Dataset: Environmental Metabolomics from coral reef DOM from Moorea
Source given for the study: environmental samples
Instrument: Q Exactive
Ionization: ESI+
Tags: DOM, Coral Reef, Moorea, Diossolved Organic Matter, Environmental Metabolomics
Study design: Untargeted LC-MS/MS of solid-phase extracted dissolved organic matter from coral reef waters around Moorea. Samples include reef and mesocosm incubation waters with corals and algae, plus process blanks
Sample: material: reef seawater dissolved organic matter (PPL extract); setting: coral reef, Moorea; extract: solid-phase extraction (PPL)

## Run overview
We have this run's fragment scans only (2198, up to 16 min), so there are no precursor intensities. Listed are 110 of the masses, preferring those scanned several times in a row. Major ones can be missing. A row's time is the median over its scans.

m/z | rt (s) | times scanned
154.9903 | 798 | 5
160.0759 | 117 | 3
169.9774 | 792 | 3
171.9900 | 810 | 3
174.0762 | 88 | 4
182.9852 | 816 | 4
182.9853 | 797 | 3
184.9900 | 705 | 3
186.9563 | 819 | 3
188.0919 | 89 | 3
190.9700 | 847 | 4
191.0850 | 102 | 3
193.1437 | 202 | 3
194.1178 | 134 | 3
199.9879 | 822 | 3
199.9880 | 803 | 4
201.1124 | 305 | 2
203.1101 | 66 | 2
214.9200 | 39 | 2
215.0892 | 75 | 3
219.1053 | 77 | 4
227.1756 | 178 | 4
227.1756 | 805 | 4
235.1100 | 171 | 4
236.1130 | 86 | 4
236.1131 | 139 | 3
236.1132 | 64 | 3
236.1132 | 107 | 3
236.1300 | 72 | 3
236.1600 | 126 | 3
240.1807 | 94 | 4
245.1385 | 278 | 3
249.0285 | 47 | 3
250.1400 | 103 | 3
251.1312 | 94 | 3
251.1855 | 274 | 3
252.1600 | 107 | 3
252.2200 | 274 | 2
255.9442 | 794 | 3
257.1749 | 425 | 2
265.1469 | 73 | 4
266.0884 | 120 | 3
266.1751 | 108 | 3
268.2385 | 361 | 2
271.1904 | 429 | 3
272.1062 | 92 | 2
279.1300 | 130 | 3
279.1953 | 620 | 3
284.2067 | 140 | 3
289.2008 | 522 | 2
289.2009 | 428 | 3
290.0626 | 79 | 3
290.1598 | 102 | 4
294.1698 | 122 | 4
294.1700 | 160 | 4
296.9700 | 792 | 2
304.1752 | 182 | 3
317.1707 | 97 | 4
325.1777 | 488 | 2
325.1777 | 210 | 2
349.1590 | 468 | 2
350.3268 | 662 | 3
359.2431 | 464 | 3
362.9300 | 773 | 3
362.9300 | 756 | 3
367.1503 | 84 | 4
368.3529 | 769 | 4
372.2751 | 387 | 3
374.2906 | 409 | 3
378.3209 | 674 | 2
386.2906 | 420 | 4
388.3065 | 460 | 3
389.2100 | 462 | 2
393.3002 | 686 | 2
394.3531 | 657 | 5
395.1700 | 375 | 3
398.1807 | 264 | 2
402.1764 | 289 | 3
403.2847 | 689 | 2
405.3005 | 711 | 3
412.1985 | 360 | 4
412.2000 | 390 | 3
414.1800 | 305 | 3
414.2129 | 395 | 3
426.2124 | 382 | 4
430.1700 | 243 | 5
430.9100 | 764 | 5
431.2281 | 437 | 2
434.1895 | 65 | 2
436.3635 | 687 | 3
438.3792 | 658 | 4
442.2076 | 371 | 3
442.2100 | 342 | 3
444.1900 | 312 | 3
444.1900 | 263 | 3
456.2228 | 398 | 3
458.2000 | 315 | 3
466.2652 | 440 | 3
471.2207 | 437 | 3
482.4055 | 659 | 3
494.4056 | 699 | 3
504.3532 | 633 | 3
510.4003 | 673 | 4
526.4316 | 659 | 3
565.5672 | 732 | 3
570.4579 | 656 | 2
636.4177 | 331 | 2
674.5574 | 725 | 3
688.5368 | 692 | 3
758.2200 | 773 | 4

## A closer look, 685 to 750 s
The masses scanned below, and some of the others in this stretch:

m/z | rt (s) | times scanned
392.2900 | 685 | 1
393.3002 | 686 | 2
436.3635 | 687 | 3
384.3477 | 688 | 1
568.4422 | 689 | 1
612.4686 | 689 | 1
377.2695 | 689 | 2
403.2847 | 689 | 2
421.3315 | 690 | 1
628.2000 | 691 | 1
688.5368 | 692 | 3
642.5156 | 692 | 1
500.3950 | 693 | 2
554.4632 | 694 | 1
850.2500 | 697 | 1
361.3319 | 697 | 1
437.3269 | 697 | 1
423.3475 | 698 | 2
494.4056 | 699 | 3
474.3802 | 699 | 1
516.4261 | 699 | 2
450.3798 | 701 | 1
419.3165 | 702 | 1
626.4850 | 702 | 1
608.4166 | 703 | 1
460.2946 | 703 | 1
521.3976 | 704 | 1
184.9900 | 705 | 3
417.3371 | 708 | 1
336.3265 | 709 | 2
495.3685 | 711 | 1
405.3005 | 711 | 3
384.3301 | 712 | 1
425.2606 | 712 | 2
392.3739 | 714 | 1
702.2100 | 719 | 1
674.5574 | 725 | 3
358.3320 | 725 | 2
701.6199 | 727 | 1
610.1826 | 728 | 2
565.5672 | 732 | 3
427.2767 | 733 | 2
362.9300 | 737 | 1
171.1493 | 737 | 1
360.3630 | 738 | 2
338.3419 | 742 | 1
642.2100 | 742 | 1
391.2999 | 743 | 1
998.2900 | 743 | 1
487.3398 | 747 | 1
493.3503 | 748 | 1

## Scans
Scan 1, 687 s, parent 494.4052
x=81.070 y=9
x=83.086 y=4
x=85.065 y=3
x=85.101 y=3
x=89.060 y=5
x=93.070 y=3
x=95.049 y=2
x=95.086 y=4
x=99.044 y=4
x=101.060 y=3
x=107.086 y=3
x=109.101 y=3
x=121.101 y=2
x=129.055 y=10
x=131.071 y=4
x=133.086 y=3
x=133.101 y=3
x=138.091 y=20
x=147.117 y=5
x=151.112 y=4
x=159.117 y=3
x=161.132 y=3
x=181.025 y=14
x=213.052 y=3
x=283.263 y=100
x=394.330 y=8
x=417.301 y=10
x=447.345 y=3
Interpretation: The ion is C26H56NO7+. A better scan would help confirm this. Some main peaks are unassigned, so the spectrum may be mixed.

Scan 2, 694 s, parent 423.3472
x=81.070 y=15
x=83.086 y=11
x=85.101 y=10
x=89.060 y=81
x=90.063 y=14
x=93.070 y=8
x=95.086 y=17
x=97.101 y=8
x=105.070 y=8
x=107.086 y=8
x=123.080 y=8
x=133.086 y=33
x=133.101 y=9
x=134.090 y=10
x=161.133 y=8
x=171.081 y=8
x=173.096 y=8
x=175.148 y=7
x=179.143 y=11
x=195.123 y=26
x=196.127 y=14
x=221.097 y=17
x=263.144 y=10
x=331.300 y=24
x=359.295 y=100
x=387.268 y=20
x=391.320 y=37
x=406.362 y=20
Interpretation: C26H47O4+; most likely C26H46O4 as [M+H]+. No structure assigned. A better scan would help confirm this.
Assigned peaks: 81.070: C6H9+ | 83.086: C6H11+ | 85.101: C6H13+ | 93.070: C7H9+ | 95.086: C7H11+ | 97.101: C7H13+ | 105.070: C8H9+ | 107.086: C8H11+ | 123.080: C8H11O+ | 133.101: C10H13+ | 161.133: C12H17+ | 171.081: C12H11O+ | 173.096: C12H13O+ | 175.148: C13H19+ | 179.143: C12H19O+ | 331.300: C23H39O+ (loss of C3H8O3) | 359.295: C24H39O2+ | 391.320: C25H43O3+ (loss of CH4O)

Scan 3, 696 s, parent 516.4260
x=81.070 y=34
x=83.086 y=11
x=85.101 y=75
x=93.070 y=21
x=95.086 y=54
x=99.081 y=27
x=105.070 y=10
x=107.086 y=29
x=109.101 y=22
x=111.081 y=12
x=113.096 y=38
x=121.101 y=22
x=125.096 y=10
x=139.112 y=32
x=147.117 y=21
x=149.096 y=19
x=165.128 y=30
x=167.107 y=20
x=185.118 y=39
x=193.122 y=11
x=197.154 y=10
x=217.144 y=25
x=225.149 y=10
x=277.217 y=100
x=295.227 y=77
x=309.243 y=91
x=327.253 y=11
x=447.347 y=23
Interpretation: Best ion formula, uncertain: C29H58NO6+. Another ion of the same compound would help confirm this.
Assigned peaks: 81.070: C6H9+ | 83.086: C6H11+ | 85.101: C6H13+ | 93.070: C7H9+ | 95.086: C7H11+ | 99.081: C6H11O+ | 105.070: C8H9+ | 107.086: C8H11+ | 109.101: C8H13+ | 111.081: C7H11O+ | 113.096: C7H13O+ | 121.101: C9H13+ | 125.096: C8H13O+ | 139.112: C9H15O+ | 147.117: C11H15+ | 149.096: C10H13O+ | 165.128: C11H17O+ | 167.107: C10H15O2+ | 185.118: C10H17O3+ | 193.122: C12H17O2+ | 197.154: C12H21O2+ | 217.144: C11H21O4+ | 225.149: C13H21O3+ | 277.217: C18H29O2+ | 327.253: C19H35O4+

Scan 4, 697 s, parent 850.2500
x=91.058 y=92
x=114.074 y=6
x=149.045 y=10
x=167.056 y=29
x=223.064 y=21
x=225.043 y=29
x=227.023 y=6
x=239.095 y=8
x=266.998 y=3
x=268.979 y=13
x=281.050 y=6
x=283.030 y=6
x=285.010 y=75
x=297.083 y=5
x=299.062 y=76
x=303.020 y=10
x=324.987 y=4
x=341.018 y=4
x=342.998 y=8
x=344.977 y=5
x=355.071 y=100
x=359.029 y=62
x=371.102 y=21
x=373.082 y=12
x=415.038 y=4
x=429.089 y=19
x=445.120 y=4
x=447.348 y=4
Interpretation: Reads as siloxane background ion.

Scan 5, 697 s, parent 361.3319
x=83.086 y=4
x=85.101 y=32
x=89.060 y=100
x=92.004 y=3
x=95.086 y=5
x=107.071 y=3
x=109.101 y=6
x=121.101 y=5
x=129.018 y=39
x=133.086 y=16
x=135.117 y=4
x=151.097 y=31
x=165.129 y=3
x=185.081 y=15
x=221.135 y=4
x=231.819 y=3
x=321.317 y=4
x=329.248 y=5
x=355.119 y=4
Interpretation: Tentatively 2-[2-(2-pentadecoxyethoxy)ethoxy]ethanol, CCCCCCCCCCCCCCCOCCOCCOCCO or a related isomer (C21H44O4, [M+H]+). Class: Organooxygen compounds.
Ranked candidates for C21H44O4 [M+H]+: 43% 2-[2-(2-pentadecoxyethoxy)ethoxy]ethanol, CCCCCCCCCCCCCCCOCCOCCOCCO | 57% none of these
Assigned peaks: 85.101: C6H13+ | 95.086: C7H11+ | 109.101: C8H13+ | 121.101: C9H13+ | 135.117: C10H15+ | 151.097: C6H15O4+

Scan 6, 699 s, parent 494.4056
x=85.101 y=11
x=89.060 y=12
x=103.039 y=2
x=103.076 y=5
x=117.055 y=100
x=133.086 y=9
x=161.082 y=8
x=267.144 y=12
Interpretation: Tentatively CCCCCCCCCCCCCCCOCCOCCOCCOCCOCC(=O)OC or a related isomer (C26H52O7, [M+NH4]+). Class: Carboxylic acids and derivatives.
Assigned peaks: 85.101: C6H13+ | 103.076: C5H11O2+ | 117.055: C5H9O3+ | 161.082: C7H13O4+ | 267.144: C11H23O7+

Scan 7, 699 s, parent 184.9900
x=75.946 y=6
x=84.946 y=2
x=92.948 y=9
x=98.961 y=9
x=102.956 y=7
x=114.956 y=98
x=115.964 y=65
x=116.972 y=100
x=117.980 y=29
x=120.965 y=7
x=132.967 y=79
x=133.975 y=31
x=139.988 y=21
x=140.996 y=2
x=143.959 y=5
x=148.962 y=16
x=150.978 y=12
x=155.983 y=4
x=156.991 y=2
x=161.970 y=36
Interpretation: Reads as inorganic or metal-containing ion.

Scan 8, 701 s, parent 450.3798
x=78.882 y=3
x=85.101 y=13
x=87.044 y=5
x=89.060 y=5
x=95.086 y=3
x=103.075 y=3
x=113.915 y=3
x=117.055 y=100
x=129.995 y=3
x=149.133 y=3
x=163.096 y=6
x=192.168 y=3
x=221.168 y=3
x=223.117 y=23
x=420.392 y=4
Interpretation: [M+NH4]+ of C24H48O6; probably methyl 2-[2-[2-(2-pentadecoxyethoxy)ethoxy]ethoxy]acetate, CCCCCCCCCCCCCCCOCCOCCOCCOCC(=O)OC or a near isomer.
Assigned peaks: 85.101: C6H13+ | 87.044: C4H7O2+ | 117.055: C5H9O3+ | 163.096: C7H15O4+ | 223.117: C9H19O6+

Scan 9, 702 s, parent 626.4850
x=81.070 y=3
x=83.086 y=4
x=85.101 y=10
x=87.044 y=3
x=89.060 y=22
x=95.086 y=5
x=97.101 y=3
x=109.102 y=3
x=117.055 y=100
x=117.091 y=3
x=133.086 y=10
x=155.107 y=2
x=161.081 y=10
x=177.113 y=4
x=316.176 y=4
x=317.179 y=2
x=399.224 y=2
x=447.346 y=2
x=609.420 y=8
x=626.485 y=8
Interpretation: Tentatively CCCCCCCCCCCCCCCOCCOCCOCCOCCOCCOCCOCCOCC(=O)OC or a related isomer (C32H64O10, [M+NH4]+). Class: Carboxylic acids and derivatives.
Assigned peaks: 83.086: C6H11+ | 85.101: C6H13+ | 89.060: C4H9O2+ | 95.086: C7H11+ | 117.055: C5H9O3+ | 133.086: C6H13O3+ | 161.081: C7H13O4+ | 177.113: C8H17O4+ | 626.485: C32H68NO10+ precursor

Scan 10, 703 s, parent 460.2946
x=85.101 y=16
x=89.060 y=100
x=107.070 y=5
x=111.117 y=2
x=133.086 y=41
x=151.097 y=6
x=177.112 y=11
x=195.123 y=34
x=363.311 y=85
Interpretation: [M+NH4]+ of C20H42O8S; probably CCCCCCCCCCCCOCCOCCOCCOCCOS(=O)(=O)O or a near isomer. Class: Organic sulfuric acids and derivatives.
Assigned peaks: 85.101: C6H13+ | 89.060: C4H9O2+ | 107.070: C4H11O3+ | 133.086: C6H13O3+ | 151.097: C6H15O4+ | 177.112: C8H17O4+ | 195.123: C8H19O5+ | 363.311: C20H43O5+ (loss of H3NO3S)

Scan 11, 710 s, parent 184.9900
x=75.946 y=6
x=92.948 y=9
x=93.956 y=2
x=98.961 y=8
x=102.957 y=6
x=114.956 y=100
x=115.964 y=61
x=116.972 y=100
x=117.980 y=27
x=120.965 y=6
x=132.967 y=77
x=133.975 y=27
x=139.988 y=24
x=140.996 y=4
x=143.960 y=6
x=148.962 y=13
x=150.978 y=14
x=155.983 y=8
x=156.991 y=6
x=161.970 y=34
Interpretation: Reads as inorganic or metal-containing ion.

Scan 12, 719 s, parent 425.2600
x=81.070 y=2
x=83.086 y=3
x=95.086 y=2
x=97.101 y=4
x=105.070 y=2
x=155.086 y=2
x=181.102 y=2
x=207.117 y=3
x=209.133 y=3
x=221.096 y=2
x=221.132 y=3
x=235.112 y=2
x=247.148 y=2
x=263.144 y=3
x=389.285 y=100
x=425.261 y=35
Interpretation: Formula candidates: C28H38ClO+ 0.21.

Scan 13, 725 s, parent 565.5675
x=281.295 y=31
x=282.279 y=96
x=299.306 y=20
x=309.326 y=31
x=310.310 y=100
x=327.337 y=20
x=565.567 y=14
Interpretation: [M+H]+ of C36H72N2O2; probably N-[2-(hexadecanoylamino)ethyl]octadecanamide, CCCCCCCCCCCCCCCCCC(=O)NCCNC(=O)CCCCCCCCCCCCCCC or a near isomer. Class: Fatty Acyls.
Assigned peaks: 281.295: C18H37N2+ | 282.279: C18H36NO+ | 299.306: C18H39N2O+ | 309.326: C20H41N2+ | 310.310: C20H40NO+ | 327.337: C20H43N2O+ | 565.567: C36H73N2O2+ precursor

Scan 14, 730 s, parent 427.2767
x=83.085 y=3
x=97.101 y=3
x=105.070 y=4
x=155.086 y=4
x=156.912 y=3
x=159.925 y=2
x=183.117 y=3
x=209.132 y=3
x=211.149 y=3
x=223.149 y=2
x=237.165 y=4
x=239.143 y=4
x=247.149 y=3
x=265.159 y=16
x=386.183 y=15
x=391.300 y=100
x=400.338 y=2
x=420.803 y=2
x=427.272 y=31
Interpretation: Losses from the precursor: HCl to 391.300. Formula candidates: C28H40ClO+ 0.48.

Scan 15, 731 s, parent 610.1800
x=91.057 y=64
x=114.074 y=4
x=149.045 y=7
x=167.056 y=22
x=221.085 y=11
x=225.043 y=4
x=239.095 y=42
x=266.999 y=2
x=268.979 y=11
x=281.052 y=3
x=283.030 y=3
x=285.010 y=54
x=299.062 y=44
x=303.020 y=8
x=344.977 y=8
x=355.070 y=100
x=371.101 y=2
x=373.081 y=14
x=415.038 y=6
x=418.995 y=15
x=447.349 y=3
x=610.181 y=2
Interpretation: Reads as siloxane background ion.

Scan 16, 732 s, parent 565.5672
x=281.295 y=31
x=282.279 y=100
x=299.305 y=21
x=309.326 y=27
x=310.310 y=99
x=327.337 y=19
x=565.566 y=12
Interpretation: [M+H]+ of C36H72N2O2; probably N-[2-(hexadecanoylamino)ethyl]octadecanamide, CCCCCCCCCCCCCCCCCC(=O)NCCNC(=O)CCCCCCCCCCCCCCC or a near isomer. Class: Fatty Acyls.
Assigned peaks: 281.295: C18H37N2+ | 282.279: C18H36NO+ | 299.305: C18H39N2O+ | 309.326: C20H41N2+ | 310.310: C20H40NO+ | 327.337: C20H43N2O+ | 565.566: C36H73N2O2+ precursor

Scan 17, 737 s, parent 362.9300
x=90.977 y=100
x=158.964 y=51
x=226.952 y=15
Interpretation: Reads as salt cluster ion.

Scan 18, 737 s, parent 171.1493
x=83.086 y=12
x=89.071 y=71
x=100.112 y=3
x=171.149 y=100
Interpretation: C9H19N2O+; most likely C9H18N2O as [M+H]+. No structure assigned.
Ranked candidates for C9H18N2O [M+H]+: 8% 2-amino-N-cyclohexylpropanamide, CC(N)C(=O)NC1CCCCC1 | 4% 2-(methylamino)-N-(1-methylcyclopentyl)acetamide, CNCC(=O)NC1(C)CCCC1 | 4% 1-Cyclohexyl-3-ethylurea, CCNC(=O)NC1CCCCC1 | 84% none of these
Assigned peaks: 83.086: C6H11+ (loss of C3H8N2O) | 89.071: C3H9N2O+ (loss of C6H10) | 100.112: C6H14N+ (loss of C3H5NO) | 171.149: C9H19N2O+ precursor

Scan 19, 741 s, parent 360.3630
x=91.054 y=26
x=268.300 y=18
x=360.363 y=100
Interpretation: [M]+ of C25H46N; probably Cetalkonium, CCCCCCCCCCCCCCCC[N+](C)(C)Cc1ccccc1 or a near isomer. Class: Benzene and substituted derivatives.
Assigned peaks: 91.054: C7H7+ | 268.300: C18H38N+ (loss of C7H8) | 360.363: C25H46N+ precursor

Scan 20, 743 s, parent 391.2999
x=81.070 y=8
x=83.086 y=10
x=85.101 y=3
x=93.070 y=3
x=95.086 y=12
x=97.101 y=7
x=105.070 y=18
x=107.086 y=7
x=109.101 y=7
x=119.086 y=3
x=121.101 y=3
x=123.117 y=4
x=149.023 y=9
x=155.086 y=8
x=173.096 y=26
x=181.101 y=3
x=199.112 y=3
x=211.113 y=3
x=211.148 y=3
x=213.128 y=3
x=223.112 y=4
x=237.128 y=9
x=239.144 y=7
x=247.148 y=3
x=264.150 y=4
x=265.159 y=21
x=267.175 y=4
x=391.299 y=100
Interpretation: The ion is C28H39O+. A better scan would help confirm this.
Assigned peaks: 81.070: C6H9+ | 83.086: C6H11+ | 85.101: C6H13+ | 93.070: C7H9+ | 95.086: C7H11+ | 97.101: C7H13+ | 105.070: C8H9+ | 107.086: C8H11+ | 109.101: C8H13+ | 119.086: C9H11+ | 121.101: C9H13+ | 123.117: C9H15+ | 155.086: C12H11+ | 173.096: C12H13O+ | 181.101: C14H13+ | 199.112: C14H15O+ | 211.113: C15H15O+ | 211.148: C16H19+ | 213.128: C15H17O+ | 223.112: C16H15O+ | 237.128: C17H17O+ | 239.144: C17H19O+ | 247.148: C19H19+ | 264.150: C19H20O+• | 265.159: C19H21O+ | 267.175: C19H23O+ | 391.299: C28H39O+ precursor

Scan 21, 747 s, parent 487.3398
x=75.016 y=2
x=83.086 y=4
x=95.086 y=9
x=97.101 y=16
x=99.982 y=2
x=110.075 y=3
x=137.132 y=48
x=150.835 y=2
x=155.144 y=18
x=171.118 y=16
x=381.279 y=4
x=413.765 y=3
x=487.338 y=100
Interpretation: C28H48NaO5+; most likely C28H48O5 as [M+Na]+. No structure assigned. Another ion of the same compound would help confirm this.
Assigned peaks: 83.086: C6H11+ | 95.086: C7H11+ | 97.101: C7H13+ | 137.132: C10H17+ | 155.144: C10H19O+ | 171.118: C13H15+ | 381.279: C26H37O2+ | 487.338: C28H48NaO5+ precursor

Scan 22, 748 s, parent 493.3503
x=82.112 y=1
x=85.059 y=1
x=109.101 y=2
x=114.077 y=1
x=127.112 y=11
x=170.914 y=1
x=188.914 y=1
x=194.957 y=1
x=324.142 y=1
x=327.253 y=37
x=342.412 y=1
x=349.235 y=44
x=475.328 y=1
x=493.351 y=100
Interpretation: Best ion formula, uncertain: C27H50NaO6+.
Assigned peaks: 109.101: C8H13+ | 127.112: C8H15O+ | 327.253: C19H35O4+ | 349.235: C19H34NaO4+ | 493.351: C27H50NaO6+ precursor

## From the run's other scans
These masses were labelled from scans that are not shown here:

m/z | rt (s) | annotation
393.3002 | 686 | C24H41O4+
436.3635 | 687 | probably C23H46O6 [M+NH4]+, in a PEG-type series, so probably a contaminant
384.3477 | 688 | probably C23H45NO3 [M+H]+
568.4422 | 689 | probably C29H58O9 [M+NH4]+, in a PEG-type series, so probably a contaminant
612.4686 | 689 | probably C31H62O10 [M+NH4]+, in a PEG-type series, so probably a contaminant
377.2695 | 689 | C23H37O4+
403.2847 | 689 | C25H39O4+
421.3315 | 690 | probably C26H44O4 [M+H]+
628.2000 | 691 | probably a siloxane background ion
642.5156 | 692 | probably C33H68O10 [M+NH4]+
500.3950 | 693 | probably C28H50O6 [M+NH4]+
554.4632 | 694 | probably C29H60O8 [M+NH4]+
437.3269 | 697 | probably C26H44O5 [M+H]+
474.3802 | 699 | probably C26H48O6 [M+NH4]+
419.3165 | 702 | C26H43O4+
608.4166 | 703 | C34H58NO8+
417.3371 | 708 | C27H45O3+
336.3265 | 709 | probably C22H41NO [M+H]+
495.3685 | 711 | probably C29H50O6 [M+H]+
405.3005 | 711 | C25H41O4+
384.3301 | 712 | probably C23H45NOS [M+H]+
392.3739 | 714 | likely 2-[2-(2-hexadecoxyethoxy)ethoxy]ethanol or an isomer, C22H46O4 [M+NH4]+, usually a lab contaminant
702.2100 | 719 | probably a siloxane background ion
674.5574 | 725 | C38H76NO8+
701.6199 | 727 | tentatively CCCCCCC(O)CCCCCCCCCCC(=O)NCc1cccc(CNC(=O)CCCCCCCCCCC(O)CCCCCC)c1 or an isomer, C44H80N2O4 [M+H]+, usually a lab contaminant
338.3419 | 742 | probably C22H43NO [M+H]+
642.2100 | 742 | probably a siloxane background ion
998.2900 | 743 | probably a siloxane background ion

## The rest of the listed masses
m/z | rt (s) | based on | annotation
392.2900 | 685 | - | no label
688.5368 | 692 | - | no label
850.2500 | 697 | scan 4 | probably a siloxane background ion
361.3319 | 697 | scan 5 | tentatively 2-[2-(2-pentadecoxyethoxy)ethoxy]ethanol or an isomer, C21H44O4 [M+H]+, usually a lab contaminant
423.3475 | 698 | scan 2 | probably C26H46O4 [M+H]+
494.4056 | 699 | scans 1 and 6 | tentatively CCCCCCCCCCCCCCCOCCOCCOCCOCCOCC(=O)OC or an isomer, C26H52O7 [M+NH4]+, usually a lab contaminant
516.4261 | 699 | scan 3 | tentatively C29H58NO6+
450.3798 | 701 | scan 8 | likely methyl 2-[2-[2-(2-pentadecoxyethoxy)ethoxy]ethoxy]acetate or an isomer, C24H48O6 [M+NH4]+, usually a lab contaminant
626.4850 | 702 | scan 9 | tentatively CCCCCCCCCCCCCCCOCCOCCOCCOCCOCCOCCOCCOCC(=O)OC or an isomer, C32H64O10 [M+NH4]+, usually a lab contaminant
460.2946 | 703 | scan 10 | likely CCCCCCCCCCCCOCCOCCOCCOCCOS(=O)(=O)O or an isomer, C20H42O8S [M+NH4]+, usually a lab contaminant
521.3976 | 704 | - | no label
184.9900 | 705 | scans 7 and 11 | probably an inorganic or metal-containing ion
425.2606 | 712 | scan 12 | no label
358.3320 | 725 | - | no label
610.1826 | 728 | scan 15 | probably a siloxane background ion
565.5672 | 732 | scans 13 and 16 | likely N-[2-(hexadecanoylamino)ethyl]octadecanamide or an isomer, C36H72N2O2 [M+H]+, usually a lab contaminant
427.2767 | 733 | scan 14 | no label
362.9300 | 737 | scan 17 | probably a salt cluster ion
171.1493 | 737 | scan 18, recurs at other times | probably C9H18N2O [M+H]+ (perhaps background, or a peak's tail)
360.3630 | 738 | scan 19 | likely Cetalkonium or an isomer, C25H46N [M]+, usually a lab contaminant
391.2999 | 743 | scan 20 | probably C28H39O+
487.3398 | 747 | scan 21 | probably C28H48O5 [M+Na]+
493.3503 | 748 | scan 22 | tentatively C27H50NaO6+